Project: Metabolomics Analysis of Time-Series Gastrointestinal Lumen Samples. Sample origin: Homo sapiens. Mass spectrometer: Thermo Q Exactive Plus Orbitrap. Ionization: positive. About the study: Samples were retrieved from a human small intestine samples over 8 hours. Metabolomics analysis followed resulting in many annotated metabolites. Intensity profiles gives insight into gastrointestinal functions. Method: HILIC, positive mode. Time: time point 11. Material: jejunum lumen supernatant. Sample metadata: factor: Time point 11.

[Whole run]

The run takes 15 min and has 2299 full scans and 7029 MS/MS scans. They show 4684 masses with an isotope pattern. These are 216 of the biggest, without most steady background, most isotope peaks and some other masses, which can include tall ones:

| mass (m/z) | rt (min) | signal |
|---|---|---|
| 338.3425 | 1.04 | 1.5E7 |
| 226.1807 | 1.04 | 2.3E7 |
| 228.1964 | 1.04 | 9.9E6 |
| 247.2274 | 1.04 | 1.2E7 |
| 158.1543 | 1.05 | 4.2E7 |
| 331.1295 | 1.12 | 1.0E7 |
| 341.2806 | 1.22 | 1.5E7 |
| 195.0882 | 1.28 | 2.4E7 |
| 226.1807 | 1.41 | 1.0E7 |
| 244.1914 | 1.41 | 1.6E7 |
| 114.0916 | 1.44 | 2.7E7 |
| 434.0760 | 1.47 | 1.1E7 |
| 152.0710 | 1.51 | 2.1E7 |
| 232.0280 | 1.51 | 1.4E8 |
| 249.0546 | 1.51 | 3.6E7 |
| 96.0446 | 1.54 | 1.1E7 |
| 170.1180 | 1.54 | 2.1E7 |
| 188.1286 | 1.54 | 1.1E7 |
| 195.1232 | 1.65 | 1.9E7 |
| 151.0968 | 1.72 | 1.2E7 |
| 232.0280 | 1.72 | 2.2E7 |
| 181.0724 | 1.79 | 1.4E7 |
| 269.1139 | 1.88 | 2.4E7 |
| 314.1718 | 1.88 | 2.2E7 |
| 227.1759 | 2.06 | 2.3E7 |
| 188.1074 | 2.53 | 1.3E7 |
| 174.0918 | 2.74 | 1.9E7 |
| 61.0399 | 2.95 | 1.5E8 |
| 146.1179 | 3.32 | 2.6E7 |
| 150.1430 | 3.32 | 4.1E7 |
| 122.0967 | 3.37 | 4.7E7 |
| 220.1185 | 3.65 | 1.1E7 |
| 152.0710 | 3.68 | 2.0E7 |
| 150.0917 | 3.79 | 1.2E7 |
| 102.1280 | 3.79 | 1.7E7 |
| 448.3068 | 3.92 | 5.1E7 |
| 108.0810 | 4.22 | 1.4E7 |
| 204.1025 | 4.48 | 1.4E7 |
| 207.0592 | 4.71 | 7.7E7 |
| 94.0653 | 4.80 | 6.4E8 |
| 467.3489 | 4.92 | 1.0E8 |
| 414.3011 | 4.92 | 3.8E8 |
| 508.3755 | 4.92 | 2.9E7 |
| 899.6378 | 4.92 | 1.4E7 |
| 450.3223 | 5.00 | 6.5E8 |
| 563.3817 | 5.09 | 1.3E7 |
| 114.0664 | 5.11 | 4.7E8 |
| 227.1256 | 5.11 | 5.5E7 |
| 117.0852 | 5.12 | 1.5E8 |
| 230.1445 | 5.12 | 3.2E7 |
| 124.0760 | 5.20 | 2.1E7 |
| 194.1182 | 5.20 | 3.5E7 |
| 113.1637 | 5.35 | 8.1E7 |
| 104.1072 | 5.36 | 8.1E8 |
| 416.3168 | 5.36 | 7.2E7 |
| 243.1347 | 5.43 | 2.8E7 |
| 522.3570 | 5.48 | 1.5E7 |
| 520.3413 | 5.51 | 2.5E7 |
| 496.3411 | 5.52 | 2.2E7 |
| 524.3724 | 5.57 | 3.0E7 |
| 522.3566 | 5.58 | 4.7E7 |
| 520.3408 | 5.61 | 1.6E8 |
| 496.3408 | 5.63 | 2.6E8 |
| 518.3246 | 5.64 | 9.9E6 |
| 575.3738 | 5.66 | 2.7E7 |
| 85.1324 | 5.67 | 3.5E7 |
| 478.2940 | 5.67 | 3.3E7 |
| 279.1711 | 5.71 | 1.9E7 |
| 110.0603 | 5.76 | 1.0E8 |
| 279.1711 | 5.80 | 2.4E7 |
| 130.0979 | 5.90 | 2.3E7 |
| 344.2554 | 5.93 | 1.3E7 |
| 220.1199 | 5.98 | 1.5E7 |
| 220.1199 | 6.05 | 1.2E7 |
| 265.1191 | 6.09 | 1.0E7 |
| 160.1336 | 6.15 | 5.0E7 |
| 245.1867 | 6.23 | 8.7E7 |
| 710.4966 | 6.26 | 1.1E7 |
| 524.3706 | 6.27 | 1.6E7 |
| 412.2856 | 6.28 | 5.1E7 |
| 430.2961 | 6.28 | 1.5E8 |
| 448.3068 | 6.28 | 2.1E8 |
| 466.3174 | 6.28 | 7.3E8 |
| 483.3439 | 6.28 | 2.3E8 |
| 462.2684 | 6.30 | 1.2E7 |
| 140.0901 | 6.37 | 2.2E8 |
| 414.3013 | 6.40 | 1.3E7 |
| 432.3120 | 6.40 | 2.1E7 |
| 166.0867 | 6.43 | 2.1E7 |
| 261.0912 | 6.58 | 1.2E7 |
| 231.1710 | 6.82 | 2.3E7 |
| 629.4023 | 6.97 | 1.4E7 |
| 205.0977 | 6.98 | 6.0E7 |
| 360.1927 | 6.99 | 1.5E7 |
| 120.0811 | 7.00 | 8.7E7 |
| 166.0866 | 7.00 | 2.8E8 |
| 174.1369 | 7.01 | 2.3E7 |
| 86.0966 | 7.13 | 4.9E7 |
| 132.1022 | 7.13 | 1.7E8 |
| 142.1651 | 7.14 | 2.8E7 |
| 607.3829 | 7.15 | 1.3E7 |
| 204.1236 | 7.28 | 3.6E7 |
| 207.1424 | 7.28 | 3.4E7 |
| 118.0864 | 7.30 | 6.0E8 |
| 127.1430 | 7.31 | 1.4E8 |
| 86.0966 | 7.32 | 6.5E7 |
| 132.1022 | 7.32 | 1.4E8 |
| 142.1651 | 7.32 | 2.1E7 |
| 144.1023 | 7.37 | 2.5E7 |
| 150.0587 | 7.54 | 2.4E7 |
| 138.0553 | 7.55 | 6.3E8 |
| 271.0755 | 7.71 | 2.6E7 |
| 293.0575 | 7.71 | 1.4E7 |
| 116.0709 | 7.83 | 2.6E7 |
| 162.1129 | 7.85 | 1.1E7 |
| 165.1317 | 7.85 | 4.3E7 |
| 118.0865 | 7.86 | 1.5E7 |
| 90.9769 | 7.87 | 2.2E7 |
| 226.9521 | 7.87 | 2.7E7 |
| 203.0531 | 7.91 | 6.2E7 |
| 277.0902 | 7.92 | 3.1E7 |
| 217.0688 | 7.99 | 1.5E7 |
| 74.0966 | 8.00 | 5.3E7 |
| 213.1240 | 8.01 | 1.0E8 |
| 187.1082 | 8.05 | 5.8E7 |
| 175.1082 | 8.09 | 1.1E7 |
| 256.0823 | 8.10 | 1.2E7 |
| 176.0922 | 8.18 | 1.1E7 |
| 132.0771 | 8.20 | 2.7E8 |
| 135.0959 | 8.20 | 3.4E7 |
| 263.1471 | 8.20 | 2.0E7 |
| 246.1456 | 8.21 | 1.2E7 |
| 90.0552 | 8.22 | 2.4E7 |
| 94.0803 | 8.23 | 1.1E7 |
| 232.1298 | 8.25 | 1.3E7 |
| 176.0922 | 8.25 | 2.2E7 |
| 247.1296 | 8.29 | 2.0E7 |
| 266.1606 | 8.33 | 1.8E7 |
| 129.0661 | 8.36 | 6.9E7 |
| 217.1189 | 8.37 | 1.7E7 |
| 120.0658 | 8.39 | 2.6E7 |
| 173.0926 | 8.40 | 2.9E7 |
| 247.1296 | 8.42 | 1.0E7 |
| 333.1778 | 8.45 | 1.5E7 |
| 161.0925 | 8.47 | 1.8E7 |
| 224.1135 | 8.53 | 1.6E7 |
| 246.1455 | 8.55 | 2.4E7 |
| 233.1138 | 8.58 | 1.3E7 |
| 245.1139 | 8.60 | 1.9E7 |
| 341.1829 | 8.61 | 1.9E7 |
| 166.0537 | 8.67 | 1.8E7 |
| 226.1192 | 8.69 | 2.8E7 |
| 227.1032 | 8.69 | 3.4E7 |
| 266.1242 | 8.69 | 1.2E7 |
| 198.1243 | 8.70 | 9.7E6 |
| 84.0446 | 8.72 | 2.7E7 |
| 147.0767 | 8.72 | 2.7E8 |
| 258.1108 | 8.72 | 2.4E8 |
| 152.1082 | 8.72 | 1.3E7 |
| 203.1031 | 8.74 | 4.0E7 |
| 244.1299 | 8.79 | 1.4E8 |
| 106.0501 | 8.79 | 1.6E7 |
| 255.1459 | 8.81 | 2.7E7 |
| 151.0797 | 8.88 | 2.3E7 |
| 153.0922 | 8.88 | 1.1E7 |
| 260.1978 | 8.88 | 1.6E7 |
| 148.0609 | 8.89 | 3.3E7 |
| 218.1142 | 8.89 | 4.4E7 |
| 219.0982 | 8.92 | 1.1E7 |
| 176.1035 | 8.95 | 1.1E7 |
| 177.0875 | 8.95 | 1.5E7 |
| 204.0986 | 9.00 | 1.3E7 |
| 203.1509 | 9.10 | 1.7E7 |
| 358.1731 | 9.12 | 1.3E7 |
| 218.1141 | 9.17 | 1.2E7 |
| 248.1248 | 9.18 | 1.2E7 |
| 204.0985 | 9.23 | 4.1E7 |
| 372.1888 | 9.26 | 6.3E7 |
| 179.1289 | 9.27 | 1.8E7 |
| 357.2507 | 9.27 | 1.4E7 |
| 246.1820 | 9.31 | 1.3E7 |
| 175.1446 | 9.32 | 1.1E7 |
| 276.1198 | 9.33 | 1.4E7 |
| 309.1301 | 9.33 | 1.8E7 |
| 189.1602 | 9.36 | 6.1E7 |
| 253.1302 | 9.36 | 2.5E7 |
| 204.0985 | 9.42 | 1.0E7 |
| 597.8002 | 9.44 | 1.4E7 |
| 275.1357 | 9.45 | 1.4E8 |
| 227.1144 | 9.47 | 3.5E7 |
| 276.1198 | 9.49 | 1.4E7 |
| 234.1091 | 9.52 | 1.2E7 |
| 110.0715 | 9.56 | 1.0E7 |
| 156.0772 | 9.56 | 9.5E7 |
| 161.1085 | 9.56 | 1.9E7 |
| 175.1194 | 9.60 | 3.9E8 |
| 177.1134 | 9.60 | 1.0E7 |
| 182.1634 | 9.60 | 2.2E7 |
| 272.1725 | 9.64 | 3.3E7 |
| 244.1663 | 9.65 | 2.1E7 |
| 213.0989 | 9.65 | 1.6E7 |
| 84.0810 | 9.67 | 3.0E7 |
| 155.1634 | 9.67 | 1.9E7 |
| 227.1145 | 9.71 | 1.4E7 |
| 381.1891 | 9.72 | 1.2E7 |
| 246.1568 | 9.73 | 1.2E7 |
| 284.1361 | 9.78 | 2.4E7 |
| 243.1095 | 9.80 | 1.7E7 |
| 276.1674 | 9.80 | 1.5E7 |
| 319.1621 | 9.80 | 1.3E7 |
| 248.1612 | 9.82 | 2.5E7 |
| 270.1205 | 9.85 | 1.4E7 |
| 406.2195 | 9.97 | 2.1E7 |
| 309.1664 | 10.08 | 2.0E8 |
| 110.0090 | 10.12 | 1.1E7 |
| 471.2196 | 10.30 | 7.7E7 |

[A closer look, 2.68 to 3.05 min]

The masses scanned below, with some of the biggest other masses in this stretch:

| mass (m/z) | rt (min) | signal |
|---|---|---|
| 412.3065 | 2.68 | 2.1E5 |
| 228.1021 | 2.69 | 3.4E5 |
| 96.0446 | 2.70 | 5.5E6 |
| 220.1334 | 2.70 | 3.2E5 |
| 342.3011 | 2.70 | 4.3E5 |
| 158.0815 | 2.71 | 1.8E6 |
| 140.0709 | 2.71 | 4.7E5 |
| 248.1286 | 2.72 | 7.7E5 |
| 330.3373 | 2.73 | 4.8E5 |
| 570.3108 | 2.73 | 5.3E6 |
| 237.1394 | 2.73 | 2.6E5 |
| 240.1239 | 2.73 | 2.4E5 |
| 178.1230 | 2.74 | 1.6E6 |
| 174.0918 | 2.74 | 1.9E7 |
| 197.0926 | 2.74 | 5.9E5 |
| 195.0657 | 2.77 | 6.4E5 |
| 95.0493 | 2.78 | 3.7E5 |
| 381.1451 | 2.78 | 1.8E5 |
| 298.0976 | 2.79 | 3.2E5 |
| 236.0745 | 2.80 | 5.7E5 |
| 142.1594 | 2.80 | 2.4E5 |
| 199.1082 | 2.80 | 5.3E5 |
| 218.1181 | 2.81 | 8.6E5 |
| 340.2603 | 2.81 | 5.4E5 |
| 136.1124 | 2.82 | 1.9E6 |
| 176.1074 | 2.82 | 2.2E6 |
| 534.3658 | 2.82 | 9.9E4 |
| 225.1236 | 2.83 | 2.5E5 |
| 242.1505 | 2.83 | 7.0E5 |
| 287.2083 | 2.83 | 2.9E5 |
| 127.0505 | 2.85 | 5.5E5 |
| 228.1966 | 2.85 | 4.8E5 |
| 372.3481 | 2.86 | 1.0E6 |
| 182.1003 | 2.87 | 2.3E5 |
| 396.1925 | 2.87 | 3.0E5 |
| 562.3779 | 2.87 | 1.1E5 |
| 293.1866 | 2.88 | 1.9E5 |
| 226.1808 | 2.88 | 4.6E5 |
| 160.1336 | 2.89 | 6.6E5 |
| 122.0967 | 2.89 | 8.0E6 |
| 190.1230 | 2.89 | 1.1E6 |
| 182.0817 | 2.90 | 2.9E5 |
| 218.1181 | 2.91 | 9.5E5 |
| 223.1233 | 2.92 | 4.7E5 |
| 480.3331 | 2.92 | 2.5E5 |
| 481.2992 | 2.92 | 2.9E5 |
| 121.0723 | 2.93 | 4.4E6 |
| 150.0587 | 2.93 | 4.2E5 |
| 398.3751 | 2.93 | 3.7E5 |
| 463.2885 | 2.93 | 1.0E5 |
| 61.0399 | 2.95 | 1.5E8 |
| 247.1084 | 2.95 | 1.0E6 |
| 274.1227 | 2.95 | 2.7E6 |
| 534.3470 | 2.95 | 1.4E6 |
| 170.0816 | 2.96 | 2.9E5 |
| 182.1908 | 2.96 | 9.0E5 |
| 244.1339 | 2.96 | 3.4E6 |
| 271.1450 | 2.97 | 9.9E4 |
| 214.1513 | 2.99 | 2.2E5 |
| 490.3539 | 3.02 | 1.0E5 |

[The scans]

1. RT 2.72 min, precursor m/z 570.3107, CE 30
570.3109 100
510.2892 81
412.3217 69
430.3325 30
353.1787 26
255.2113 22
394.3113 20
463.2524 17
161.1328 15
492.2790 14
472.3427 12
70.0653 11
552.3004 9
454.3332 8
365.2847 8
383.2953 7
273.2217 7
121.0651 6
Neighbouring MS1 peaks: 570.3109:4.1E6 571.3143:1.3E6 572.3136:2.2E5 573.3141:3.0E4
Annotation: Ion C29H48NO8S+, likely [M+H]+ of C29H47NO8S; structure open. Likely class: Steroids and steroid derivatives.
Fragment ions: m/z 70.0653 C4H8N+; m/z 121.0651 C8H9O+; m/z 161.1328 C12H17+; m/z 255.2113 C19H27+; m/z 273.2217 C19H29O+; m/z 353.1787 C19H29O4S+; m/z 365.2847 C26H37O+; m/z 383.2953 C26H39O2+; m/z 394.3113 C27H40NO+; m/z 412.3217 C27H42NO2+; m/z 430.3325 C27H44NO3+; m/z 463.2524 C26H39O5S+; m/z 472.3427 C29H46NO4+ (loss of H2O4S); m/z 492.2790 C27H42NO5S+ (loss of C2H6O3); m/z 510.2892 C27H44NO6S+ (loss of C2H4O2); m/z 552.3004 C29H46NO7S+ (loss of H2O); m/z 570.3109 precursor

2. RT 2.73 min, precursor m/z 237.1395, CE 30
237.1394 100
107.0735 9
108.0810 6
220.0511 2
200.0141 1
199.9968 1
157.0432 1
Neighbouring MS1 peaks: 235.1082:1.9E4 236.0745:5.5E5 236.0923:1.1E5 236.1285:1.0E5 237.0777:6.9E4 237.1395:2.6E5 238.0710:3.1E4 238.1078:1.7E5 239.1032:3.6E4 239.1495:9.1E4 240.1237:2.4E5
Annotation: Ion formula C16H17N2+; adduct and structure open.
Fragment ions: m/z 107.0735 C7H9N+•; m/z 108.0810 C7H10N+; m/z 237.1394 precursor

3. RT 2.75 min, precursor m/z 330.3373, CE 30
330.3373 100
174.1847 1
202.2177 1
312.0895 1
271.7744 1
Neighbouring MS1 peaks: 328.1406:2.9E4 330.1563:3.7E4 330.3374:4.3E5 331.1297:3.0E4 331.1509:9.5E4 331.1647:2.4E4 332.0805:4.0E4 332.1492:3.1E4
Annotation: Best ion formula, uncertain: C20H44NO2+.

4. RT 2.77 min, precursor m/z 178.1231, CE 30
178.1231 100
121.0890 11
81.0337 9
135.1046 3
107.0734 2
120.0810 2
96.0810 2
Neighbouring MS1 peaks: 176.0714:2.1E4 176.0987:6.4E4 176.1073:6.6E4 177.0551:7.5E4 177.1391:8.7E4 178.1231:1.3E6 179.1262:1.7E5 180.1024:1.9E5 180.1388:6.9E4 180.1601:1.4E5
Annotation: Ion formula C11H16NO+; adduct and structure open.
Fragment ions: m/z 81.0337 C5H5O+ (loss of C6H11N); m/z 96.0810 C6H10N+ (loss of C5H6O); m/z 107.0734 C7H9N+•; m/z 120.0810 C8H10N+ (loss of C3H6O); m/z 121.0890 C8H11N+•; m/z 135.1046 C9H13N+•; m/z 178.1231 precursor

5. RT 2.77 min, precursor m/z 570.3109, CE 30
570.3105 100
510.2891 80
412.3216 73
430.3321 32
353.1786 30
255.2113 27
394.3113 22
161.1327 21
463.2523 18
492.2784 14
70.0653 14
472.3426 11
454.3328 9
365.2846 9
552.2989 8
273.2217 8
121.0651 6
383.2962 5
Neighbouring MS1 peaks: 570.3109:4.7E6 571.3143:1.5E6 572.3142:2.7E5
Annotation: Ion C29H48NO8S+, likely [M+H]+ of C29H47NO8S; structure open. Likely class: Steroids and steroid derivatives.
Fragment ions: m/z 70.0653 C4H8N+; m/z 121.0651 C8H9O+; m/z 161.1327 C12H17+; m/z 255.2113 C19H27+; m/z 273.2217 C19H29O+; m/z 353.1786 C19H29O4S+; m/z 365.2846 C26H37O+; m/z 383.2962 C26H39O2+; m/z 394.3113 C27H40NO+; m/z 412.3216 C27H42NO2+; m/z 430.3321 C27H44NO3+; m/z 463.2523 C26H39O5S+; m/z 472.3426 C29H46NO4+ (loss of H2O4S); m/z 492.2784 C27H42NO5S+ (loss of C2H6O3); m/z 510.2891 C27H44NO6S+ (loss of C2H4O2); m/z 552.2989 C29H46NO7S+ (loss of H2O); m/z 570.3105 precursor

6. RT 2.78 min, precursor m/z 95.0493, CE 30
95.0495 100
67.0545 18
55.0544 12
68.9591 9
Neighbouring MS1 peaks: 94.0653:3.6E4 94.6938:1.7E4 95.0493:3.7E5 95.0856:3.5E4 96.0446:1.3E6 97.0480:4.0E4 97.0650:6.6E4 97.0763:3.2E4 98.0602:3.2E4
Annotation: Ion formula C6H7O+; adduct and structure open.
Fragment ions: m/z 67.0545 C5H7+ (loss of CO); m/z 95.0495 precursor

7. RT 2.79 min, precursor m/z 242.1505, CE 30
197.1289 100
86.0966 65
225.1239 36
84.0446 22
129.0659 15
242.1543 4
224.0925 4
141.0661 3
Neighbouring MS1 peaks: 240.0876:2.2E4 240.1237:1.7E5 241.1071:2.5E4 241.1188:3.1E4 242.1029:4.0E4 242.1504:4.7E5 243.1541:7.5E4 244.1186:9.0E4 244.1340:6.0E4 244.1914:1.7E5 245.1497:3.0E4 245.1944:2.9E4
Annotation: Tentatively CC(C)CC1NC(=O)C(CCC(N)=O)NC1=O or a related isomer (C11H19N3O3, [M+H]+). Likely class: Carboxylic acids and derivatives.
Fragment ions: m/z 84.0446 C4H6NO+; m/z 86.0966 C5H12N+; m/z 129.0659 C5H9N2O2+; m/z 197.1289 C10H17N2O2+ (loss of CH3NO); m/z 225.1239 C11H17N2O3+ (loss of NH3)

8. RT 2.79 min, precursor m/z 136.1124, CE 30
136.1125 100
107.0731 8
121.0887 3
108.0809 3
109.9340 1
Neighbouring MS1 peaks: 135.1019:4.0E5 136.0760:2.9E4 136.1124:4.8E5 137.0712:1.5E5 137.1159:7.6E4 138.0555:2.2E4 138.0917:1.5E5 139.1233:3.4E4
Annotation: Ion formula C9H14N+; adduct and structure open.
Fragment ions: m/z 107.0731 C7H9N+•; m/z 108.0809 C7H10N+ (loss of C2H4); m/z 121.0887 C8H11N+•; m/z 136.1125 precursor

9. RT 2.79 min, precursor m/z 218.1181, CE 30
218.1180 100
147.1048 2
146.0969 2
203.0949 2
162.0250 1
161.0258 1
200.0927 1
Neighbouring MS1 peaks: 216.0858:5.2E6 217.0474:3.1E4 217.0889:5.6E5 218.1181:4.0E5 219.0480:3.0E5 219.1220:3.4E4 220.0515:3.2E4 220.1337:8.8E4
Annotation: Ion formula C13H16NO2+; adduct and structure open.
Fragment ions: m/z 146.0969 C10H12N+ (loss of C3H4O2); m/z 147.1048 C10H13N+•; m/z 203.0949 C12H13NO2+•; m/z 218.1180 precursor

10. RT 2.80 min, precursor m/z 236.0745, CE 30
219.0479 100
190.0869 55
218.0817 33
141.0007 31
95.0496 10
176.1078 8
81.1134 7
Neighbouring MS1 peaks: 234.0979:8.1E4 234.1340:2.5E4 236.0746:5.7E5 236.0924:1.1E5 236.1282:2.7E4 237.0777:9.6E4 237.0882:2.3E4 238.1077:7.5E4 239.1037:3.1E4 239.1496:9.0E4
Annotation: Ion formula C12H14NO2S+; adduct and structure open.
Fragment ions: m/z 95.0496 C6H7O+; m/z 141.0007 C6H5O2S+ (loss of C6H9N); m/z 176.1078 C11H14NO+ (loss of COS); m/z 190.0869 C11H12NO2+ (loss of CH2S); m/z 219.0479 C12H11O2S+ (loss of NH3)

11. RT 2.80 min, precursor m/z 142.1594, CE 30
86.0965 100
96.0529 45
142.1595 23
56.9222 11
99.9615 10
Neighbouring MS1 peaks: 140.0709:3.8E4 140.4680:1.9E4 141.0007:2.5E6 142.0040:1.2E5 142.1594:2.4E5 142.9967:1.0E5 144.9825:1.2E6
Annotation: Ion formula C9H20N+; adduct and structure open.
Fragment ions: m/z 86.0965 C5H12N+ (loss of C4H8); m/z 142.1595 precursor

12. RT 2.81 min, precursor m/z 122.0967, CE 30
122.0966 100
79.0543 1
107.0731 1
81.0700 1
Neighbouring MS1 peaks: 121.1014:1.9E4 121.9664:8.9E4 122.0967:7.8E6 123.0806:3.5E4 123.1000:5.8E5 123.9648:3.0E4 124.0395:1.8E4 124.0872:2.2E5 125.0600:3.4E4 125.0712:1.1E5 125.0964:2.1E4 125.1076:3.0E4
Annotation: Ion formula C8H12N+; adduct and structure open.
Fragment ions: m/z 79.0543 C6H7+ (loss of C2H5N); m/z 81.0700 C6H9+ (loss of C2H3N); m/z 107.0731 C7H9N+•; m/z 122.0966 precursor

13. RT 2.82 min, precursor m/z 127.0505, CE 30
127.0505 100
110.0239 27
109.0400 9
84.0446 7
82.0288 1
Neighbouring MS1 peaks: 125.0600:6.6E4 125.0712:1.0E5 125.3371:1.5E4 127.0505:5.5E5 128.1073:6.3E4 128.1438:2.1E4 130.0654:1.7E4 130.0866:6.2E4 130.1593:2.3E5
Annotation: Ion C5H7N2O2+, likely [M+H]+ of C5H6N2O2; structure open. Likely class: Diazines.
Candidates for C5H6N2O2 [M+H]+, with the chance of each: Thymine, Cc1cnc(O)nc1O, p=32%; 6-methyl-1H-pyrimidine-2,4-dione, Cc1cc(=O)[nH]c(=O)[nH]1, p=7%; not listed, p=61%
Fragment ions: m/z 82.0288 C4H4NO+ (loss of CH3NO); m/z 84.0446 C4H6NO+ (loss of HNCO); m/z 109.0400 C5H5N2O+ (loss of H2O); m/z 110.0239 C5H4NO2+ (loss of NH3); m/z 127.0505 precursor

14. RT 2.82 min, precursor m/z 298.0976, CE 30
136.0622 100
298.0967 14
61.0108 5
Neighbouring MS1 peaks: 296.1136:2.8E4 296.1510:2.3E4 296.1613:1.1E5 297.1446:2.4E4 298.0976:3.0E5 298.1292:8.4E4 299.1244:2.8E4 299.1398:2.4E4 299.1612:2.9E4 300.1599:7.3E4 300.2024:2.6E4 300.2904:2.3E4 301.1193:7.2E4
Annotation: C11H15N5O3S, seen as [M+H]+. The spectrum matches 5'-methylthioadenosine, CSCC1OC(n2cnc3c(N)ncnc32)C(O)C1O (MSI level 2).
Fragment ions: m/z 61.0108 C2H5S+; m/z 136.0622 C5H6N5+ protonated adenine; m/z 298.0967 precursor

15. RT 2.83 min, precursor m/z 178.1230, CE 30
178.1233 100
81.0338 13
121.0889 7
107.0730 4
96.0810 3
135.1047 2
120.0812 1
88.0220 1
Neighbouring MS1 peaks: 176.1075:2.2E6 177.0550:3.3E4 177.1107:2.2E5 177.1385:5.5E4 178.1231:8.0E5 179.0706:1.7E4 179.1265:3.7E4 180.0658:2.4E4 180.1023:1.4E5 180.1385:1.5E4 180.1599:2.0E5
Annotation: Ion formula C11H16NO+; adduct and structure open.
Fragment ions: m/z 81.0338 C5H5O+ (loss of C6H11N); m/z 96.0810 C6H10N+ (loss of C5H6O); m/z 107.0730 C7H9N+•; m/z 120.0812 C8H10N+ (loss of C3H6O); m/z 121.0889 C8H11N+•; m/z 135.1047 C9H13N+•; m/z 178.1233 precursor

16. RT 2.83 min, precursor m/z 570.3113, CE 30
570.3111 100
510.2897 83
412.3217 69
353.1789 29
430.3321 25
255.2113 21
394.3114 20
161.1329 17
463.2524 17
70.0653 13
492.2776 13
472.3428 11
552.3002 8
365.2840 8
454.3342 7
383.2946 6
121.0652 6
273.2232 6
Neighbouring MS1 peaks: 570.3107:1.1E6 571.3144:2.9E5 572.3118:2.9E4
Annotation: Ion C29H48NO8S+, likely [M+H]+ of C29H47NO8S; structure open. Likely class: Steroids and steroid derivatives.
Fragment ions: m/z 70.0653 C4H8N+; m/z 121.0652 C8H9O+; m/z 161.1329 C12H17+; m/z 255.2113 C19H27+; m/z 353.1789 C19H29O4S+; m/z 365.2840 C26H37O+; m/z 383.2946 C26H39O2+; m/z 394.3114 C27H40NO+; m/z 412.3217 C27H42NO2+; m/z 430.3321 C27H44NO3+; m/z 463.2524 C26H39O5S+; m/z 472.3428 C29H46NO4+ (loss of H2O4S); m/z 510.2897 C27H44NO6S+ (loss of C2H4O2); m/z 552.3002 C29H46NO7S+ (loss of H2O); m/z 570.3111 precursor

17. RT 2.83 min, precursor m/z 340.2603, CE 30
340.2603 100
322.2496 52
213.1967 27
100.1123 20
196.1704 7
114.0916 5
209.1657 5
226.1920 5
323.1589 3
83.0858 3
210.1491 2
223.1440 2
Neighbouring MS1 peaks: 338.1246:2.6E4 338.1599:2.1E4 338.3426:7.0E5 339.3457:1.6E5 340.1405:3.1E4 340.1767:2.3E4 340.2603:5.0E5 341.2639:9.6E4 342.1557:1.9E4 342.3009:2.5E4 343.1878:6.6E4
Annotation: Ion C18H34N3O3+, likely [M+H]+ of C18H33N3O3; structure open. Likely class: Lactams.
Candidates for C18H33N3O3 [M+H]+, with the chance of each: O=C1CCCCCNC(=O)CCCCC(=O)NCCCCCCN1 (in silico), p=17%; O=C1CCCCCNC(=O)CCCCCNC(=O)CCCCCN1, p=12%; not listed, p=71%
Fragment ions: m/z 83.0858 C6H11+; m/z 100.1123 C6H14N+; m/z 114.0916 C6H12NO+; m/z 196.1704 C12H22NO+; m/z 209.1657 C12H21N2O+; m/z 213.1967 C12H25N2O+; m/z 226.1920 C12H24N3O+; m/z 322.2496 C18H32N3O2+ (loss of H2O); m/z 340.2603 precursor

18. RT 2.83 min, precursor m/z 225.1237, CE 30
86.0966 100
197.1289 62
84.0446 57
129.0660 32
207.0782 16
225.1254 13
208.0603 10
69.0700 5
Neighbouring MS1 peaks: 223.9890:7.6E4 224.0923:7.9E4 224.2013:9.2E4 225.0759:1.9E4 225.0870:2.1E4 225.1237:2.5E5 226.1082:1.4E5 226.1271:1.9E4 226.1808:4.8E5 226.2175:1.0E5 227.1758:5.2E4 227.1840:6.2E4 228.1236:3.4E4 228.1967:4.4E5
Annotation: Appears at about the same time as scan 7, and the two masses fit one molecule, C11H19N3O3, as [M+H]+ there and [M+H-NH3]+ here. That would make the ion C11H17N2O3+.
Candidates, with the chance of each: Pyroglutamylleucine, CC(C)CC(NC(=O)C1CCC(=O)N1)C(=O)O as [M+H-H2O]+, p=14%; CC(C)CC1NC(=O)C(CCC(=O)O)NC1=O as [M+H-H2O]+, p=13%; CC(C)CC1NC(=O)C2CC(=O)CN2C1=O as [M+H]+ (in silico), p=3%; not listed, p=70%
Fragment ions: m/z 69.0700 C5H9+; m/z 84.0446 C4H6NO+; m/z 86.0966 C5H12N+; m/z 129.0660 C5H9N2O2+ (loss of C6H8O); m/z 197.1289 C10H17N2O2+ (loss of CO); m/z 225.1254 precursor

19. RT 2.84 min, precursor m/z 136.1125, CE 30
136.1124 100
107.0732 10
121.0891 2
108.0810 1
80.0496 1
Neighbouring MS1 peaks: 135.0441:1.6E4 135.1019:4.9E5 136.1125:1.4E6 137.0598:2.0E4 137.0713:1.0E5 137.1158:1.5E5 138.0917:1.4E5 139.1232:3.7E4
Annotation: Ion formula C9H14N+; adduct and structure open.
Fragment ions: m/z 80.0496 C5H6N+ (loss of C4H8); m/z 107.0732 C7H9N+•; m/z 108.0810 C7H10N+ (loss of C2H4); m/z 121.0891 C8H11N+•; m/z 136.1124 precursor

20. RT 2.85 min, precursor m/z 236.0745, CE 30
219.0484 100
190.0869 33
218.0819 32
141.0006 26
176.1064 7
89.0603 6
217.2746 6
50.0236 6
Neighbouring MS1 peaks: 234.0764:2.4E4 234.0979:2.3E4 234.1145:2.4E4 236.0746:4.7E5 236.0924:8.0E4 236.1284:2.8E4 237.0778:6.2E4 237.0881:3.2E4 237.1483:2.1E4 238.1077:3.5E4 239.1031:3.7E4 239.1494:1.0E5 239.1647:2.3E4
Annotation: Ion formula C12H14NO2S+; adduct and structure open.
Fragment ions: m/z 141.0006 C6H5O2S+ (loss of C6H9N); m/z 190.0869 C11H12NO2+ (loss of CH2S); m/z 219.0484 C12H11O2S+ (loss of NH3)

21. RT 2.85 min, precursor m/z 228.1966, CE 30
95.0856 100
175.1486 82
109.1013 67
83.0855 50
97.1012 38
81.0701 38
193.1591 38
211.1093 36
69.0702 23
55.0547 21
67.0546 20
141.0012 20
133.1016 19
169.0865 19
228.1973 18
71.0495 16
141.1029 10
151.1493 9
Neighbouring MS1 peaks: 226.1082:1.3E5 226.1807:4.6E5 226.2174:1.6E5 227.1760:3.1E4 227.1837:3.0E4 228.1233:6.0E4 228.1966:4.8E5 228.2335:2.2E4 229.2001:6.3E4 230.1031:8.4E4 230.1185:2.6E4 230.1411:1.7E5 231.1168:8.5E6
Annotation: Ion formula C13H26NO2+; adduct and structure open. Likely class: Fatty Acyls.
Fragment ions: m/z 55.0547 C4H7+; m/z 67.0546 C5H7+; m/z 69.0702 C5H9+; m/z 71.0495 C4H7O+; m/z 81.0701 C6H9+; m/z 83.0855 C6H11+; m/z 95.0856 C7H11+; m/z 97.1012 C7H13+; m/z 109.1013 C8H13+; m/z 133.1016 C10H13+; m/z 151.1493 C11H19+ (loss of C2H7NO2); m/z 175.1486 C13H19+ (loss of 2 H2O + NH3); m/z 193.1591 C13H21O+ (loss of H2O + NH3); m/z 228.1973 precursor

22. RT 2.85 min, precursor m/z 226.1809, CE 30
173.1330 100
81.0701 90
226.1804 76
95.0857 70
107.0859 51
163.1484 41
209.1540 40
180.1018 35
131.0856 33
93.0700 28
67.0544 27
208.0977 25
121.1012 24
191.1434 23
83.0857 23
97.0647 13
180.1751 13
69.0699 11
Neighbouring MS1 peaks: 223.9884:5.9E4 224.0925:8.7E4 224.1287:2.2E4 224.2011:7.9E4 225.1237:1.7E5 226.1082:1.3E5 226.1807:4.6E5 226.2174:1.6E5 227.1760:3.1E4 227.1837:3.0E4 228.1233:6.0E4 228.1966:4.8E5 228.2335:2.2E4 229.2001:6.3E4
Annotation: Ion formula C13H24NO2+; adduct and structure open.
Fragment ions: m/z 67.0544 C5H7+; m/z 69.0699 C5H9+; m/z 81.0701 C6H9+; m/z 83.0857 C6H11+; m/z 93.0700 C7H9+; m/z 95.0857 C7H11+; m/z 97.0647 C6H9O+; m/z 107.0859 C8H11+; m/z 121.1012 C9H13+; m/z 131.0856 C10H11+; m/z 163.1484 C12H19+ (loss of CH5NO2); m/z 173.1330 C13H17+ (loss of 2 H2O + NH3); m/z 180.1751 C12H22N+ (loss of CH2O2); m/z 191.1434 C13H19O+ (loss of H2O + NH3); m/z 209.1540 C13H21O2+ (loss of NH3); m/z 226.1804 precursor

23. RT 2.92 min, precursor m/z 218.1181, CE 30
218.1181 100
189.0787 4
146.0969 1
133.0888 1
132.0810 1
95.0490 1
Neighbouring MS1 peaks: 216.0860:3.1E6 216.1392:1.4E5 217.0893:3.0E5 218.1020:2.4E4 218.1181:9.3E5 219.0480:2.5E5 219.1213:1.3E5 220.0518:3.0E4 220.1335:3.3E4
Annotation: Ion C13H16NO2+, likely [M+H]+ of C13H15NO2; structure open.
Candidates for C13H15NO2 [M+H]+, with the chance of each: Coumarin 2, CCNc1cc2oc(=O)cc(C)c2cc1C, p=25%; 7-(diethylamino)-1-benzopyran-2-one, CCN(CC)c1ccc2ccc(=O)oc2c1, p=4%; 7-amino-4-methyl-3-propylchromen-2-one, CCCc1c(C)c2ccc(N)cc2oc1=O, p=3%; not listed, p=68%
Fragment ions: m/z 95.0490 C6H7O+; m/z 132.0810 C9H10N+ (loss of C4H6O2); m/z 146.0969 C10H12N+ (loss of C3H4O2); m/z 189.0787 C11H11NO2+•; m/z 218.1181 precursor

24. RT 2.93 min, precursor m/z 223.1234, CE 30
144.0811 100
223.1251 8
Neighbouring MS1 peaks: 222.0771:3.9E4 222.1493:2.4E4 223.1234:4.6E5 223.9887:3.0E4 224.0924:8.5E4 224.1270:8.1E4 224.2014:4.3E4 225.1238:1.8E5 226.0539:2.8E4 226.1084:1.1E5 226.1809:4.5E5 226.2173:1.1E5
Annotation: Ion formula C15H15N2+; adduct and structure open. This scan alone may not settle the call.
Fragment ions: m/z 144.0811 C10H10N+ (loss of C5H5N); m/z 223.1251 precursor

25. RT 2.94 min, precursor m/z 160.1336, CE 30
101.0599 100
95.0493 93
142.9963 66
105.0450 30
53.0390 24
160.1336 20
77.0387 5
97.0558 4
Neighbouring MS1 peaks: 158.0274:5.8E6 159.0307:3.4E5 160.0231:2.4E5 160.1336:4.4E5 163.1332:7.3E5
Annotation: Ion formula C8H18NO2+; adduct and structure open. Some main peaks are unassigned, so the spectrum may be mixed.

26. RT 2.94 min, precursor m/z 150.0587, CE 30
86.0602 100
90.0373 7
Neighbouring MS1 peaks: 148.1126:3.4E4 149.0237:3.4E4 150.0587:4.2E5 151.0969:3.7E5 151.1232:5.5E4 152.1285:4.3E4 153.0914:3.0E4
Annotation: Ion C5H12NO2S+, likely [M+H]+ of C5H11NO2S; structure open.
Fragment ions: m/z 86.0602 C4H8NO+ (loss of CH4OS); m/z 90.0373 C3H8NS+ (loss of C2H4O2)

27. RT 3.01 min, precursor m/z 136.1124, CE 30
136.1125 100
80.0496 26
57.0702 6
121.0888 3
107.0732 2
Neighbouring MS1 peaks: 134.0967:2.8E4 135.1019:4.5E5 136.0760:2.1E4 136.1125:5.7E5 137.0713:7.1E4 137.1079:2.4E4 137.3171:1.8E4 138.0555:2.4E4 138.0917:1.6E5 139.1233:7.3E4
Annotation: Ion formula C9H14N+; adduct and structure open.
Fragment ions: m/z 57.0702 C4H9+ (loss of C5H5N); m/z 80.0496 C5H6N+ (loss of C4H8); m/z 121.0888 C8H11N+•; m/z 136.1125 precursor

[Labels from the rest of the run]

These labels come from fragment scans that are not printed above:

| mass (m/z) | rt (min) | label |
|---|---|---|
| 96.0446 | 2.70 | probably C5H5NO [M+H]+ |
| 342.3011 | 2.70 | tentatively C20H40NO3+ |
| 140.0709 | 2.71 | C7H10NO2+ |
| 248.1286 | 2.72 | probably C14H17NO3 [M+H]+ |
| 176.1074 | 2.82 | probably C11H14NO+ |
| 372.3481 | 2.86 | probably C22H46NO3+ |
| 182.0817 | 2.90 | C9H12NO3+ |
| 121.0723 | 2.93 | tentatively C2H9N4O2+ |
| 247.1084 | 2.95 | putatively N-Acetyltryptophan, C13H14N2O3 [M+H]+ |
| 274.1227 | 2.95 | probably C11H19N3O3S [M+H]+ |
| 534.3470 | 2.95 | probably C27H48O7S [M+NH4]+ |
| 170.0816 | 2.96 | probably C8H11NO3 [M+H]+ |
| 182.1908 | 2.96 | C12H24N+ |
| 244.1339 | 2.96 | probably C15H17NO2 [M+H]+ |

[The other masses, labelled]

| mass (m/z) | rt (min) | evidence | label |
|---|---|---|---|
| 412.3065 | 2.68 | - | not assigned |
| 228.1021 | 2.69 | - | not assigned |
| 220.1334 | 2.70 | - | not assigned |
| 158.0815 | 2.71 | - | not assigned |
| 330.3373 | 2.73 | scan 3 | tentatively C20H44NO2+ |
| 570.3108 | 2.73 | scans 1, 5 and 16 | probably C29H47NO8S [M+H]+ |
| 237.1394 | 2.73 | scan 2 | C16H17N2+ |
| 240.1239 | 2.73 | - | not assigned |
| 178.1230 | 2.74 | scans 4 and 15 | C11H16NO+ |
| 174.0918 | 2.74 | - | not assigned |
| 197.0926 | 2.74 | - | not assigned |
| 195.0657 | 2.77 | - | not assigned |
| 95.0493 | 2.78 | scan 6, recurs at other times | C6H7O+ (perhaps background, or a peak's tail) |
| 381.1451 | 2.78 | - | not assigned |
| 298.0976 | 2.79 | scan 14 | putatively 5'-methylthioadenosine, C11H15N5O3S [M+H]+ |
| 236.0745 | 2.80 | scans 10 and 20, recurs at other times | C12H14NO2S+ (perhaps background, or a peak's tail) |
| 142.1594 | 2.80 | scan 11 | C9H20N+ |
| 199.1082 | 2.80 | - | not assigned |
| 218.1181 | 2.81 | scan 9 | C13H16NO2+ |
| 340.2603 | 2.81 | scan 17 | probably C18H33N3O3 [M+H]+ |
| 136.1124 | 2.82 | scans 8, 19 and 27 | C9H14N+ |
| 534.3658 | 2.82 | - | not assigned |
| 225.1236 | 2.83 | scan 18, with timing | probably [M+H-NH3]+ of the molecule that gives 242.1505 (tentatively CC(C)CC1NC(=O)C(CCC(N)=O)NC1=O or an isomer) |
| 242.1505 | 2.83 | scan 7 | tentatively CC(C)CC1NC(=O)C(CCC(N)=O)NC1=O or an isomer, C11H19N3O3 [M+H]+ |
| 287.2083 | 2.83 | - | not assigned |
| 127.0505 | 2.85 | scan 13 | probably C5H6N2O2 [M+H]+ |
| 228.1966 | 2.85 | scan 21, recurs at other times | C13H26NO2+ (perhaps background, or a peak's tail) |
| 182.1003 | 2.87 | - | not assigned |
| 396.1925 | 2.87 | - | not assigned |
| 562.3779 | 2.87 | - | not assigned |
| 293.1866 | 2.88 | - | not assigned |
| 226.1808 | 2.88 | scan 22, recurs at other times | C13H24NO2+ (perhaps background, or a peak's tail) |
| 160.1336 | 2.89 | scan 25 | probably C8H18NO2+ (the spectrum may be mixed) |
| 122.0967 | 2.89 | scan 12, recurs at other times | C8H12N+ (perhaps background, or a peak's tail) |
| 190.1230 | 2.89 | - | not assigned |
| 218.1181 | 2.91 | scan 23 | probably C13H15NO2 [M+H]+ |
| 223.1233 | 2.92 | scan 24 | probably C15H15N2+ |
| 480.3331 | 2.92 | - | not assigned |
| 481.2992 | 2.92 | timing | probably [M+H-2H2O]+ of the molecule that gives 534.3470 (C27H48O7S) |
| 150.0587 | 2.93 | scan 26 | probably C5H11NO2S [M+H]+ |
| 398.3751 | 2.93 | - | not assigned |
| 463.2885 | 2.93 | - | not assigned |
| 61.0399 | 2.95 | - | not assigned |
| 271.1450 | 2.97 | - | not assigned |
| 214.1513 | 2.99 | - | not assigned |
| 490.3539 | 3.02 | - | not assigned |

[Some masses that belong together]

- At 2.83 min, 2 masses probably come from one molecule, tentatively CC(C)CC1NC(=O)C(CCC(N)=O)NC1=O or an isomer (C11H19N3O3): 242.1505 [M+H]+ and 225.1236 [M+H-NH3]+.
- At 2.95 min, 2 masses probably come from one molecule, C27H48O7S: 534.3470 [M+NH4]+ and 481.2992 [M+H-2H2O]+.